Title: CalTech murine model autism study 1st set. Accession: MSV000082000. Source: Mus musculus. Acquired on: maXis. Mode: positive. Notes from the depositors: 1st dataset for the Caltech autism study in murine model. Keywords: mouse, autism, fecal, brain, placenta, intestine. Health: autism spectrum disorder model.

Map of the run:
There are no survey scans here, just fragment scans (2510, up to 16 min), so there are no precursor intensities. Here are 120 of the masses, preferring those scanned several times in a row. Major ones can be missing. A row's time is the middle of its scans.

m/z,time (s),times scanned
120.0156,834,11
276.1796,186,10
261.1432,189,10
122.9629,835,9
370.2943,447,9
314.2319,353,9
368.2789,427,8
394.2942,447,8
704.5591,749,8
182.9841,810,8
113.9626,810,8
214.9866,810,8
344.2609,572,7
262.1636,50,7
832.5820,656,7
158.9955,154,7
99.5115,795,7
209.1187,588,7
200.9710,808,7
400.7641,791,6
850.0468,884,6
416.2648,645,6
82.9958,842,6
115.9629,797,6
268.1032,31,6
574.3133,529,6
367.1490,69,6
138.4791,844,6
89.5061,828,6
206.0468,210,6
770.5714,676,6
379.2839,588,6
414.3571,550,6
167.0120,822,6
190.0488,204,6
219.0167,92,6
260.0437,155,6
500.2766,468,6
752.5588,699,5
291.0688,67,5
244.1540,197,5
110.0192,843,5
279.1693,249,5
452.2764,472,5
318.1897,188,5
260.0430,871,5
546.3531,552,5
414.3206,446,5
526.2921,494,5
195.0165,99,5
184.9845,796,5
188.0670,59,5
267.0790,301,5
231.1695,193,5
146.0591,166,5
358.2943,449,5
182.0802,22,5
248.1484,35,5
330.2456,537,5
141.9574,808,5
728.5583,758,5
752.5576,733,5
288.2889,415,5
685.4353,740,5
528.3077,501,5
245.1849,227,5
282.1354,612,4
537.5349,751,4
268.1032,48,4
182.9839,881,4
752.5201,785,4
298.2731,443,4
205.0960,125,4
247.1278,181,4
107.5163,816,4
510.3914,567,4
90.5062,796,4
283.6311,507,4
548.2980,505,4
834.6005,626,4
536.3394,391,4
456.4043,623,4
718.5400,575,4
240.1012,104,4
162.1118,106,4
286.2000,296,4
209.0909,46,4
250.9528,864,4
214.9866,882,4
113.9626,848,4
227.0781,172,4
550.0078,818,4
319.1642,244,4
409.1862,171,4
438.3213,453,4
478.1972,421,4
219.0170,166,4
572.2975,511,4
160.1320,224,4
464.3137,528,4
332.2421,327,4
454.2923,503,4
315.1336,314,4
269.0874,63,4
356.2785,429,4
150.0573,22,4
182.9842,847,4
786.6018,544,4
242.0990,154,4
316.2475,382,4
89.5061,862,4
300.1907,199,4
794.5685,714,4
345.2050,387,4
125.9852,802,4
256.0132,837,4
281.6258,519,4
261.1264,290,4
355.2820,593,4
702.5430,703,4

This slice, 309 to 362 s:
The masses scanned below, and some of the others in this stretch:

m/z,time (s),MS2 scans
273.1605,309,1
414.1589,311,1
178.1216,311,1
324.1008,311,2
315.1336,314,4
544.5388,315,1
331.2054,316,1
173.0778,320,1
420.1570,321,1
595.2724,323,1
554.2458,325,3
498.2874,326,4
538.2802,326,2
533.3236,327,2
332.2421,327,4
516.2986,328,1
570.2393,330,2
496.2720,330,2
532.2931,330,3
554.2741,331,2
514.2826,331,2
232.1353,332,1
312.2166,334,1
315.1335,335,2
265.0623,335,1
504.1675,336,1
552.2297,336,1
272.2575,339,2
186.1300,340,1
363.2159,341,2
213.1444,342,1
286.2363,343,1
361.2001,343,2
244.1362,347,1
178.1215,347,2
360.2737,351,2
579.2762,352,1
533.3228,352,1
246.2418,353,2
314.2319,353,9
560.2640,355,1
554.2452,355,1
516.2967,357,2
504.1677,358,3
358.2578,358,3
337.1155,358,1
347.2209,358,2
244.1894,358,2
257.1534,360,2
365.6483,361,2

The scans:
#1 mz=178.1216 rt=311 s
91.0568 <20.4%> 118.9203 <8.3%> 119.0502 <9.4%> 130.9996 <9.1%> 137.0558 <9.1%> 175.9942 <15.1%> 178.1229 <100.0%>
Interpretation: Tentative composition C11H16NO+.

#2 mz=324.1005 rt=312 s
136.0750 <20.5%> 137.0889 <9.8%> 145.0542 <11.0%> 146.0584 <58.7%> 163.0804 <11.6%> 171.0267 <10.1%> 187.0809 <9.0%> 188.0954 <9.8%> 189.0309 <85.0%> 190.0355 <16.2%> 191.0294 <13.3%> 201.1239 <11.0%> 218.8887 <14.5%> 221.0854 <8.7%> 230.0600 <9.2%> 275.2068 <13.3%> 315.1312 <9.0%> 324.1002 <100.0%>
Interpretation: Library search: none. Tentative formulas, best first: C14H18N3O4S+ 0.22.

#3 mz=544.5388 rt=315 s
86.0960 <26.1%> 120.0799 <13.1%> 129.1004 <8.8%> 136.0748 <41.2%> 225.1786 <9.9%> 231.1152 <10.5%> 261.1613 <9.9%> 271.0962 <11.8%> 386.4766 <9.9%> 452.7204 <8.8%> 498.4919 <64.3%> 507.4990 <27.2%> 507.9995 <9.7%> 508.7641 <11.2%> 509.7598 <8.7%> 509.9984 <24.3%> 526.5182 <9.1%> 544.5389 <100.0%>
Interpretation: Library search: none. No confident formula. Fragments with one fitting formula: 120.0799 C8H10N+, 86.0960 C5H12N+. Possible markers: 120.0799 (phenylalanine immonium), 86.0960 (leucine or isoleucine immonium).

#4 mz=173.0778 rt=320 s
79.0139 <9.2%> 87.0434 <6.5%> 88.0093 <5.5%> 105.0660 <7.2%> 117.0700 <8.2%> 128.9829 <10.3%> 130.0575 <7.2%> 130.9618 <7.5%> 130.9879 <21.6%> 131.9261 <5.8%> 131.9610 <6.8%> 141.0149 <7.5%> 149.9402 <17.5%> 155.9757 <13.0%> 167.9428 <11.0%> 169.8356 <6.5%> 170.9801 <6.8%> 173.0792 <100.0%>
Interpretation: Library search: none. No confident formula.

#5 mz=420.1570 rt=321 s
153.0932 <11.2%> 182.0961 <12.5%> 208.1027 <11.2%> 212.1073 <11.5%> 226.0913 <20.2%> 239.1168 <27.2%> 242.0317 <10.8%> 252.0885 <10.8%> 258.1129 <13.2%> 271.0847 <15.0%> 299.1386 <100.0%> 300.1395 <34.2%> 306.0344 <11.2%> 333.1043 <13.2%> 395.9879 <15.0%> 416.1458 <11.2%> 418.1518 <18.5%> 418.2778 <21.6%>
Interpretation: Tentative composition C20H26N3O5S+. This scan alone may not settle the call.
Peak assignments: 212.1073 C14H14NO+; 239.1168 C15H15N2O+; 252.0885 C9H18NO5S+; 271.0847 C18H11N2O+

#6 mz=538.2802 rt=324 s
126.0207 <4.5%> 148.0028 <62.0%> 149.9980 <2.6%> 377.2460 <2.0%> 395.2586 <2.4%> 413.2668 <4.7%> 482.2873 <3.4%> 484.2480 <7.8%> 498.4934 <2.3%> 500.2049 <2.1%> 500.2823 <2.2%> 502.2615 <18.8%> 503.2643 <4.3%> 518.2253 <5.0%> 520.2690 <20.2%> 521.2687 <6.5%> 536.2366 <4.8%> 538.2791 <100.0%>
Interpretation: C26H45NNaO7S+; most likely C26H45NO7S as [M+Na]+. No structure assigned. Likely class: Steroids and steroid derivatives.
Peak assignments: 126.0207 C2H8NO3S+; 149.9980 C5H5NNaOS+; 520.2690 C26H43NNaO6S+; 538.2791 C26H45NNaO7S+ (precursor)

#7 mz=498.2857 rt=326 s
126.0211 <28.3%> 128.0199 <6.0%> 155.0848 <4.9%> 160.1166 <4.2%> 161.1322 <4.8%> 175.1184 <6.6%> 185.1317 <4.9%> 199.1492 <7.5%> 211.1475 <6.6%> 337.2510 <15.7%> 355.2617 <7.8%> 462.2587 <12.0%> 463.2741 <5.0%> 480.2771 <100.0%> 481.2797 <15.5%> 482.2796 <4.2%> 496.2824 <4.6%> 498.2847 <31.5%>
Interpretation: Comes out with scan 6, and together they fit one molecule, C26H45NO7S, as [M+Na]+ there and [M+H-H2O]+ here. That would make the ion C26H44NO6S+.
Peak assignments: 126.0211 C2H8NO3S+; 155.0848 C12H11+; 161.1322 C12H17+; 185.1317 C14H17+; 199.1492 C12H23S+; 211.1475 C16H19+; 337.2510 C24H33O+; 480.2771 C26H42NO5S+

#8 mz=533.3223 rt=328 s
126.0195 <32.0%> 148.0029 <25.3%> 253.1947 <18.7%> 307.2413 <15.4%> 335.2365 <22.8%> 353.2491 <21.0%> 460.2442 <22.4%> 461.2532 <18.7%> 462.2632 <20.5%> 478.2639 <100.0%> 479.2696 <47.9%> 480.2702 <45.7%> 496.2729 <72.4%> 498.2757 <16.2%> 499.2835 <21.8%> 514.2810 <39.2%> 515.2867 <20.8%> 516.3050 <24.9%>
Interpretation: Appears at about the same time as scan 6, and the two masses fit one molecule, C26H45NO7S, as [M+Na]+ there and [M+NH4]+ here. That would make the ion C26H49N2O7S+.
Peak assignments: 253.1947 C19H25+; 461.2532 C23H41O7S+; 462.2632 C26H40NO4S+; 499.2835 C25H43N2O6S+

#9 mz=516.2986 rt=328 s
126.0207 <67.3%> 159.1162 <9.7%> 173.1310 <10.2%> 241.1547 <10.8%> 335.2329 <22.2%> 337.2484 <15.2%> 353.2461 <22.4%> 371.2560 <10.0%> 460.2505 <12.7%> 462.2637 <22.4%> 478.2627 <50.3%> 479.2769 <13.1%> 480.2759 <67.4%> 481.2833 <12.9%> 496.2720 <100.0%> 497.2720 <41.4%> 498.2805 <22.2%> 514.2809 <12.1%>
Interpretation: Comes out with scan 6, and together they fit one molecule, C26H45NO7S, as [M+Na]+ there and [M+H]+ here. That would make the ion C26H46NO7S+.

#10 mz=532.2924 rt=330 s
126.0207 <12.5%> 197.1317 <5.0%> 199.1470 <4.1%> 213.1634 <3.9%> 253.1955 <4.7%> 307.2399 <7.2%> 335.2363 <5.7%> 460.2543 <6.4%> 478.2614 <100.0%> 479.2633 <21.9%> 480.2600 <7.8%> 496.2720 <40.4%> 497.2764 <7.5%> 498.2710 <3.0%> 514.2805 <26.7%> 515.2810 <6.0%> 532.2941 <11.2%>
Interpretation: [M+H]+ of C26H45NO8S; a weak lead is CC(CC(O)C(=O)NCCS(=O)(=O)O)C1CCC2C3C(O)CC4CC(O)CCC4(C)C3CC(O)C12C or something close to it. Likely class: Steroids and steroid derivatives.
Candidates for C26H45NO8S [M+H]+, with the chance of each: CC(CC(O)C(=O)NCCS(=O)(=O)O)C1CCC2C3C(O)CC4CC(O)CCC4(C)C3CC(O)C12C, p=31%; CC(CC(O)C(=O)NCCS(=O)(=O)O)C1CC(O)C2C3C(O)CC4CC(O)CCC4(C)C3CCC12C, p=3%; not listed, p=66%
Peak assignments: 126.0207 C2H8NO3S+; 197.1317 C15H17+; 199.1470 C15H19+; 307.2399 C23H31+; 478.2614 C26H40NO5S+; 480.2600 C22H42NO8S+; 496.2720 C26H42NO6S+; 514.2805 C26H44NO7S+; 532.2941 C26H46NO8S+ (precursor)

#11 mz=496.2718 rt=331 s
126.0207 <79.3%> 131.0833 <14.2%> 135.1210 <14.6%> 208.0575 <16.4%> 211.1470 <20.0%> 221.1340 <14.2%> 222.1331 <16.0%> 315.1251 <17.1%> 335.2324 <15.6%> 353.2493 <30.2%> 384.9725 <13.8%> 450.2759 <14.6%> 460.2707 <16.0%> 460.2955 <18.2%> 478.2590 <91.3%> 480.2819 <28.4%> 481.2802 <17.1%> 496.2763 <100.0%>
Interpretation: Elutes with scan 10, and the two masses fit one molecule, C26H45NO8S, as [M+H]+ there and [M+H-2H2O]+ here. Going by this scan only: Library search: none. No confident formula. Neutral losses: H2O to 478.2590, HCl to 460.2955.

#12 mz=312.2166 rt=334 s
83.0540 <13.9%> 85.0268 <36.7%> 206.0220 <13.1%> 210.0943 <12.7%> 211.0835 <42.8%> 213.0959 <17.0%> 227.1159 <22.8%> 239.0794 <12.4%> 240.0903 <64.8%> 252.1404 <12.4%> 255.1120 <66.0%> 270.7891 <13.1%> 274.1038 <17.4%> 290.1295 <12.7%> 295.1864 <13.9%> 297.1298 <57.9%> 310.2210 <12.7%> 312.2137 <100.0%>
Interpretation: Tentative composition C17H30NO4+. This scan alone may not settle the call. Much of the strong signal is not assigned to this ion.

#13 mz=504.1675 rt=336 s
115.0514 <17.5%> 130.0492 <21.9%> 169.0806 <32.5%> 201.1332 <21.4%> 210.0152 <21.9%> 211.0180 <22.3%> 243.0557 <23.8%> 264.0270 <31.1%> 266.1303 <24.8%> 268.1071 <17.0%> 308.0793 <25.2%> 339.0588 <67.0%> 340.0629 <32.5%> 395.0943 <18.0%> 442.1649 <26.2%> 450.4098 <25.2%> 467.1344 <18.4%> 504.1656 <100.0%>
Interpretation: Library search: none. No confident formula. Fragments with one fitting formula: 130.0492 C5H8NO3+.

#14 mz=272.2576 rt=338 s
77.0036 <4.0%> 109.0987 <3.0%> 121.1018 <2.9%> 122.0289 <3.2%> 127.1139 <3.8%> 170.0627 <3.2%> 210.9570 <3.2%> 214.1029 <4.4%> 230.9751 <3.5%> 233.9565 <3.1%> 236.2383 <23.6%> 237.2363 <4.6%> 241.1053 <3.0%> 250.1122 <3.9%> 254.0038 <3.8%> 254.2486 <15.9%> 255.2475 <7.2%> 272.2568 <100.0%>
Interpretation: Ion formula C16H34NO2+; adduct and structure open.

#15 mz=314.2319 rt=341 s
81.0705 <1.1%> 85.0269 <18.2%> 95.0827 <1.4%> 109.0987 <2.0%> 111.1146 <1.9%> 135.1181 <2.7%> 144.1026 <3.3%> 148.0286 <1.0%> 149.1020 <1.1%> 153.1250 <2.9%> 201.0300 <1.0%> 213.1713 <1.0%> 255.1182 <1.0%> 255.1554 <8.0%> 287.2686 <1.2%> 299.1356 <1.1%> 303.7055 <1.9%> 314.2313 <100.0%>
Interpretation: [M+H]+ of CAR 10:1, C17H31NO4 (rule-based lipid annotation).
Peak assignments: 81.0705 C6H9+; 85.0269 C4H5O2+; 314.2313 C17H32NO4+ (precursor)

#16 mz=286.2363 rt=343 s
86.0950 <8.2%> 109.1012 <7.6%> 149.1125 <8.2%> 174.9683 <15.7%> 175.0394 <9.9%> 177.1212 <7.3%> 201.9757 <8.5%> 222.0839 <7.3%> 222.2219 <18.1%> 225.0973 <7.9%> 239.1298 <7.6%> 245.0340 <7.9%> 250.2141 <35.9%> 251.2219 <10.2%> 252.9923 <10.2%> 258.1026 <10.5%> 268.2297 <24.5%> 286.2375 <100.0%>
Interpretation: C16H32NO3+; most likely C16H31NO3 as [M+H]+. No structure assigned.

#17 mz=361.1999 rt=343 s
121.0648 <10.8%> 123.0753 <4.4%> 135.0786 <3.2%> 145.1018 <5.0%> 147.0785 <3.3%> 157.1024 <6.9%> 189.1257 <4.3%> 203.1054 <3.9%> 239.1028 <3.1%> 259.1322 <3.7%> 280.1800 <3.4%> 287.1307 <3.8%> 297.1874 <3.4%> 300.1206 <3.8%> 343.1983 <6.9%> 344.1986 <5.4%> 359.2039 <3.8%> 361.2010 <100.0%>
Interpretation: C21H29O5+; most likely C21H28O5 as [M+H]+. No structure assigned.

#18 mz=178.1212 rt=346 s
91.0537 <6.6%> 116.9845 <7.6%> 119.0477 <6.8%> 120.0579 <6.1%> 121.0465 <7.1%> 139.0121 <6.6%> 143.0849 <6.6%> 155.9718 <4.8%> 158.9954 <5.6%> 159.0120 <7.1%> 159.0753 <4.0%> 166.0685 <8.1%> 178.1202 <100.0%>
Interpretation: Tentative composition C11H16NO+. This scan alone may not settle the call.

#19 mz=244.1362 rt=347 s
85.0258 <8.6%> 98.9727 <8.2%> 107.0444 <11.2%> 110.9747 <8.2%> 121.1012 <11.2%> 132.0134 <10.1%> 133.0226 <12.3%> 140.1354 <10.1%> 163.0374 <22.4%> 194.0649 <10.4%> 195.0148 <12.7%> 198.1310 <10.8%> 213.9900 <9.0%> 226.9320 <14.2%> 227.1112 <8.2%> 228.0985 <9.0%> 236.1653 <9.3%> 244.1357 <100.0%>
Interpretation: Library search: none. No confident formula. Neutral losses: CH2O2 to 198.1310. Fragments with one fitting formula: 121.1012 C9H13+.

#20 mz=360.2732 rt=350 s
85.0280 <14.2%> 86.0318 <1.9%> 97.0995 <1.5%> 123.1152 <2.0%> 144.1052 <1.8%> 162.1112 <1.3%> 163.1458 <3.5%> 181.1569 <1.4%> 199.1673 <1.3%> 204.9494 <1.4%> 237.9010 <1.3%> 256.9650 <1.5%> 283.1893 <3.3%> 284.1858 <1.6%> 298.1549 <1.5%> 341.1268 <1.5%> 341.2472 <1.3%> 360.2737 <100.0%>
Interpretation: Tentative composition C19H38NO5+. Likely class: Fatty Acyls.
Peak assignments: 85.0280 C4H5O2+; 97.0995 C7H13+; 123.1152 C9H15+; 162.1112 C7H16NO3+; 181.1569 C12H21O+; 199.1673 C12H23O2+; 283.1893 C16H27O4+; 360.2737 C19H38NO5+ (precursor)

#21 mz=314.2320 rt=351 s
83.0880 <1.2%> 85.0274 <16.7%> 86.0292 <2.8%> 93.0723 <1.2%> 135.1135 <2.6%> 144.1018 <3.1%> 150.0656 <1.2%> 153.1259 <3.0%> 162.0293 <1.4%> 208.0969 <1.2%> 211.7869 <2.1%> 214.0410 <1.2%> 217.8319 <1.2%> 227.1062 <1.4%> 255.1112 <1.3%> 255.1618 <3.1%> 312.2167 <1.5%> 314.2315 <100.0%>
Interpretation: Ion formula C17H32NO4+; adduct and structure open. Likely class: Fatty Acyls.
Peak assignments: 85.0274 C4H5O2+; 144.1018 C7H14NO2+; 153.1259 C10H17O+; 314.2315 C17H32NO4+ (precursor)

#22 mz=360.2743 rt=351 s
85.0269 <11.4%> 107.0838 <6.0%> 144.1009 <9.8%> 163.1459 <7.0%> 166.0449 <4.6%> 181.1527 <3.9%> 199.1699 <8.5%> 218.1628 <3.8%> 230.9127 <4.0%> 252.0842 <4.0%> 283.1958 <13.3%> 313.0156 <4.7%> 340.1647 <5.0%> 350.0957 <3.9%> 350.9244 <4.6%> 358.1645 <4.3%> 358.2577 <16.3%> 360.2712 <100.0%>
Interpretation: [M+H]+ of CAR 12:0;O, C19H37NO5 (rule-based lipid annotation). The places of the oxygens and of any double bond are not determined.
Peak assignments: 85.0269 C4H5O2+; 107.0838 C8H11+; 144.1009 C7H14NO2+; 163.1459 C12H19+; 360.2712 C19H38NO5+ (precursor)

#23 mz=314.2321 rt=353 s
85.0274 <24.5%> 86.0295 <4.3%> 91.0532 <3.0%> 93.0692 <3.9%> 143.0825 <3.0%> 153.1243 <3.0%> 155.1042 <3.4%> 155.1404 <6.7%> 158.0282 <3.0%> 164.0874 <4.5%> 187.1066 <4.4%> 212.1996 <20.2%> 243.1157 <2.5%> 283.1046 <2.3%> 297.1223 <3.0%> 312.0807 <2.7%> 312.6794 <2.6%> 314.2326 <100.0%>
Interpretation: [M+H]+ of CAR 10:1, C17H31NO4 (rule-based lipid annotation). The chain is known only by its carbons and double bonds.
Peak assignments: 85.0274 C4H5O2+; 91.0532 C7H7+; 93.0692 C7H9+; 212.1996 C13H26NO+; 314.2326 C17H32NO4+ (precursor)

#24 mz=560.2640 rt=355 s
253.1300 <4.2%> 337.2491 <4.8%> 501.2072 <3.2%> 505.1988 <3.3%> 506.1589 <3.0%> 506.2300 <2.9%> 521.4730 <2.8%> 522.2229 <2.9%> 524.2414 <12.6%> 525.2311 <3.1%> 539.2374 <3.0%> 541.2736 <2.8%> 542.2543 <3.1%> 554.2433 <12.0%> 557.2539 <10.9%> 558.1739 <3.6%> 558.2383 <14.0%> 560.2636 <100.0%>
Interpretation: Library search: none. No confident formula. Neutral losses: H2O to 542.2543, 2 H2O to 524.2414, 3 H2O to 506.2300.

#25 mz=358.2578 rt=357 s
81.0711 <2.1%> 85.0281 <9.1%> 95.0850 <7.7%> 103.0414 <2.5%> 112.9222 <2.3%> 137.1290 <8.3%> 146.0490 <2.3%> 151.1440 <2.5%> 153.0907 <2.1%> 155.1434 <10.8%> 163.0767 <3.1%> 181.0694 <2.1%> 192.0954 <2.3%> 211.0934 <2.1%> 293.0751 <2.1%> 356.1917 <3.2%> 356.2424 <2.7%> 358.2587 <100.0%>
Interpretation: Level 3: CAR 12:1;O | C19H35NO5 | [M+H]+.
Peak assignments: 85.0281 C4H5O2+; 95.0850 C7H11+; 153.0907 C9H13O2+; 155.1434 C10H19O+; 358.2587 C19H36NO5+ (precursor)

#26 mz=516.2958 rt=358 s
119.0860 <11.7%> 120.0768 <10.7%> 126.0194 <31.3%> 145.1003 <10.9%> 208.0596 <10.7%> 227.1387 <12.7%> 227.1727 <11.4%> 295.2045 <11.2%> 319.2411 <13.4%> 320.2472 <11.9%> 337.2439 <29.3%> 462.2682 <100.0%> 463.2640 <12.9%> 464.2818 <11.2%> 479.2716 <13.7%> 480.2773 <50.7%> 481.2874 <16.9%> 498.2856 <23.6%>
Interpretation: Likely Taurocholic acid, CC(CCC(=O)NCCS(=O)(=O)O)C1CCC2C3C(O)CC4CC(O)CCC4(C)C3CC(O)C12C or a close isomer (C26H45NO7S, [M+H]+). Likely class: Steroids and steroid derivatives.
Candidates for C26H45NO7S [M+H]+, with the chance of each: Taurocholic acid, CC(CCC(=O)NCCS(=O)(=O)O)C1CCC2C3C(O)CC4CC(O)CCC4(C)C3CC(O)C12C, p=17%; CC(CCC(=O)NCCS(=O)(=O)O)C1CCC2C3(O)CCC4CC(O)CCC4(C)C3CC(O)C12C, p=13%; CC(CCC(=O)NCCS(=O)(=O)O)C1CCC2C3C(O)CC4CC(O)CCC4(C)C3C(O)CC12C, p=4%; taurohyocholic acid, CC(CCC(=O)NCCS(=O)(=O)O)C1CCC2C3C(O)C(O)C4CC(O)CCC4(C)C3CCC12C, p=4%; not listed, p=62%
Peak assignments: 119.0860 C9H11+; 145.1003 C11H13+; 208.0596 C10H10NO4+; 462.2682 C26H40NO4S+; 480.2773 C26H42NO5S+; 498.2856 C26H44NO6S+

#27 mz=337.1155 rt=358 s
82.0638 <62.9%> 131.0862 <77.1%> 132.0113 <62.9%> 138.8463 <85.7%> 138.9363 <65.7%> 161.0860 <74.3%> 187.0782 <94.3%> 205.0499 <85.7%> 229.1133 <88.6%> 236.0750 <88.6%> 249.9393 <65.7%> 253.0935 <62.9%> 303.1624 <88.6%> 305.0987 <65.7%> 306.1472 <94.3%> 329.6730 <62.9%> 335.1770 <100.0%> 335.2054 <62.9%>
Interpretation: Tentative composition C17H18N2NaO4+. This ion alone may not settle the call.

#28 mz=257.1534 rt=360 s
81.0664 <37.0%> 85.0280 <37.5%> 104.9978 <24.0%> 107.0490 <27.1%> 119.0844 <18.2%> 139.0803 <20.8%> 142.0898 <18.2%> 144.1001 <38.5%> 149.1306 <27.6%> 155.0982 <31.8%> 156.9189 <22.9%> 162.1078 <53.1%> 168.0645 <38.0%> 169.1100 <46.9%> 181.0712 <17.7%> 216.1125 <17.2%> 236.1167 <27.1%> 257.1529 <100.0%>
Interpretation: Tentative composition C17H21O2+. This scan alone may not settle the call. Much of the strong signal is not assigned to this ion.

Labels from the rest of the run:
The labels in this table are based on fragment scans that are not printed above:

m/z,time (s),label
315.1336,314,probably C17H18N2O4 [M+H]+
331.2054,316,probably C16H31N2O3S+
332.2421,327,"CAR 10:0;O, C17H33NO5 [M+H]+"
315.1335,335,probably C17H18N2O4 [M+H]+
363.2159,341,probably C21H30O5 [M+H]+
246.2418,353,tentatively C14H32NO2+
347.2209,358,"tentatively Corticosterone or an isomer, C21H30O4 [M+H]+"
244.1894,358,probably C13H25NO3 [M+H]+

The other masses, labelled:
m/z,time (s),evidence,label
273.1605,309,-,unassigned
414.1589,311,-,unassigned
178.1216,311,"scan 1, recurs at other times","tentatively C11H16NO+ (perhaps background, or a peak's tail)"
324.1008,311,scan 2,unassigned
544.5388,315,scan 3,unassigned
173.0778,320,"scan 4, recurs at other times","unassigned (perhaps background, or a peak's tail)"
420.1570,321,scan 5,tentatively C20H26N3O5S+
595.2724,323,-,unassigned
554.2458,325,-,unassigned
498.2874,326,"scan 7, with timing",probably [M+H-H2O]+ of the molecule that gives 538.2802 (C26H45NO7S)
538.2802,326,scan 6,probably C26H45NO7S [M+Na]+
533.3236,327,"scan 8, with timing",probably [M+NH4]+ of the molecule that gives 538.2802 (C26H45NO7S)
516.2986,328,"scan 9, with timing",probably [M+H]+ of the molecule that gives 538.2802 (C26H45NO7S)
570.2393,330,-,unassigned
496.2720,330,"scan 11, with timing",probably [M+H-2H2O]+ of the molecule that gives 532.2931 (C26H45NO8S)
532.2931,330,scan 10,"tentatively CC(CC(O)C(=O)NCCS(=O)(=O)O)C1CCC2C3C(O)CC4CC(O)CCC4(C)C3CC(O)C12C or an isomer, C26H45NO8S [M+H]+"
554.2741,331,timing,probably [M+Na]+ of the molecule that gives 532.2931 (C26H45NO8S)
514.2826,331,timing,probably [M+H-H2O]+ of the molecule that gives 532.2931 (C26H45NO8S)
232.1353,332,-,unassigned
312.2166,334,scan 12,tentatively C17H30NO4+ (the spectrum may be mixed)
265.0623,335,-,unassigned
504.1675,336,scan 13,unassigned
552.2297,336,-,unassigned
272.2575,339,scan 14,probably C16H34NO2+
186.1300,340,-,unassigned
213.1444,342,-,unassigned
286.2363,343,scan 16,probably C16H31NO3 [M+H]+
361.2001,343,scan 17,probably C21H28O5 [M+H]+
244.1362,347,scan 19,unassigned
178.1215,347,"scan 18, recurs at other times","tentatively C11H16NO+ (perhaps background, or a peak's tail)"
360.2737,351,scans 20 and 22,"CAR 12:0;O, C19H37NO5 [M+H]+"
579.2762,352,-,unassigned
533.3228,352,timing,probably [M+NH4]+ of the molecule that gives 516.2967 (likely Taurocholic acid or an isomer)
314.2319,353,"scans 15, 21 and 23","CAR 10:1, C17H31NO4 [M+H]+"
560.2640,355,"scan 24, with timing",probably [M+2Na-H]+ of the molecule that gives 516.2967 (likely Taurocholic acid or an isomer)
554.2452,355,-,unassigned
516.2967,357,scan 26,"likely Taurocholic acid or an isomer, C26H45NO7S [M+H]+"
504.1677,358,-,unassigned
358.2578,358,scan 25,"CAR 12:1;O, C19H35NO5 [M+H]+"
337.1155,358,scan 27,tentatively C17H18N2NaO4+
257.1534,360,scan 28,tentatively C17H21O2+ (the spectrum may be mixed)
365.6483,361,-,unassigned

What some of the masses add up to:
- At 326 s, 4 masses probably come from one molecule, C26H45NO7S: 538.2802 [M+Na]+, 516.2986 [M+H]+, 533.3236 [M+NH4]+ and 498.2874 [M+H-H2O]+.
- At 330 s, 4 masses probably come from one molecule, tentatively CC(CC(O)C(=O)NCCS(=O)(=O)O)C1CCC2C3C(O)CC4CC(O)CCC4(C)C3CC(O)C12C or an isomer (C26H45NO8S): 532.2931 [M+H]+, 554.2741 [M+Na]+, 514.2826 [M+H-H2O]+ and 496.2720 [M+H-2H2O]+.
- At 357 s, 3 masses probably come from one molecule, likely Taurocholic acid or an isomer (C26H45NO7S): 516.2967 [M+H]+, 533.3228 [M+NH4]+ and 560.2640 [M+2Na-H]+.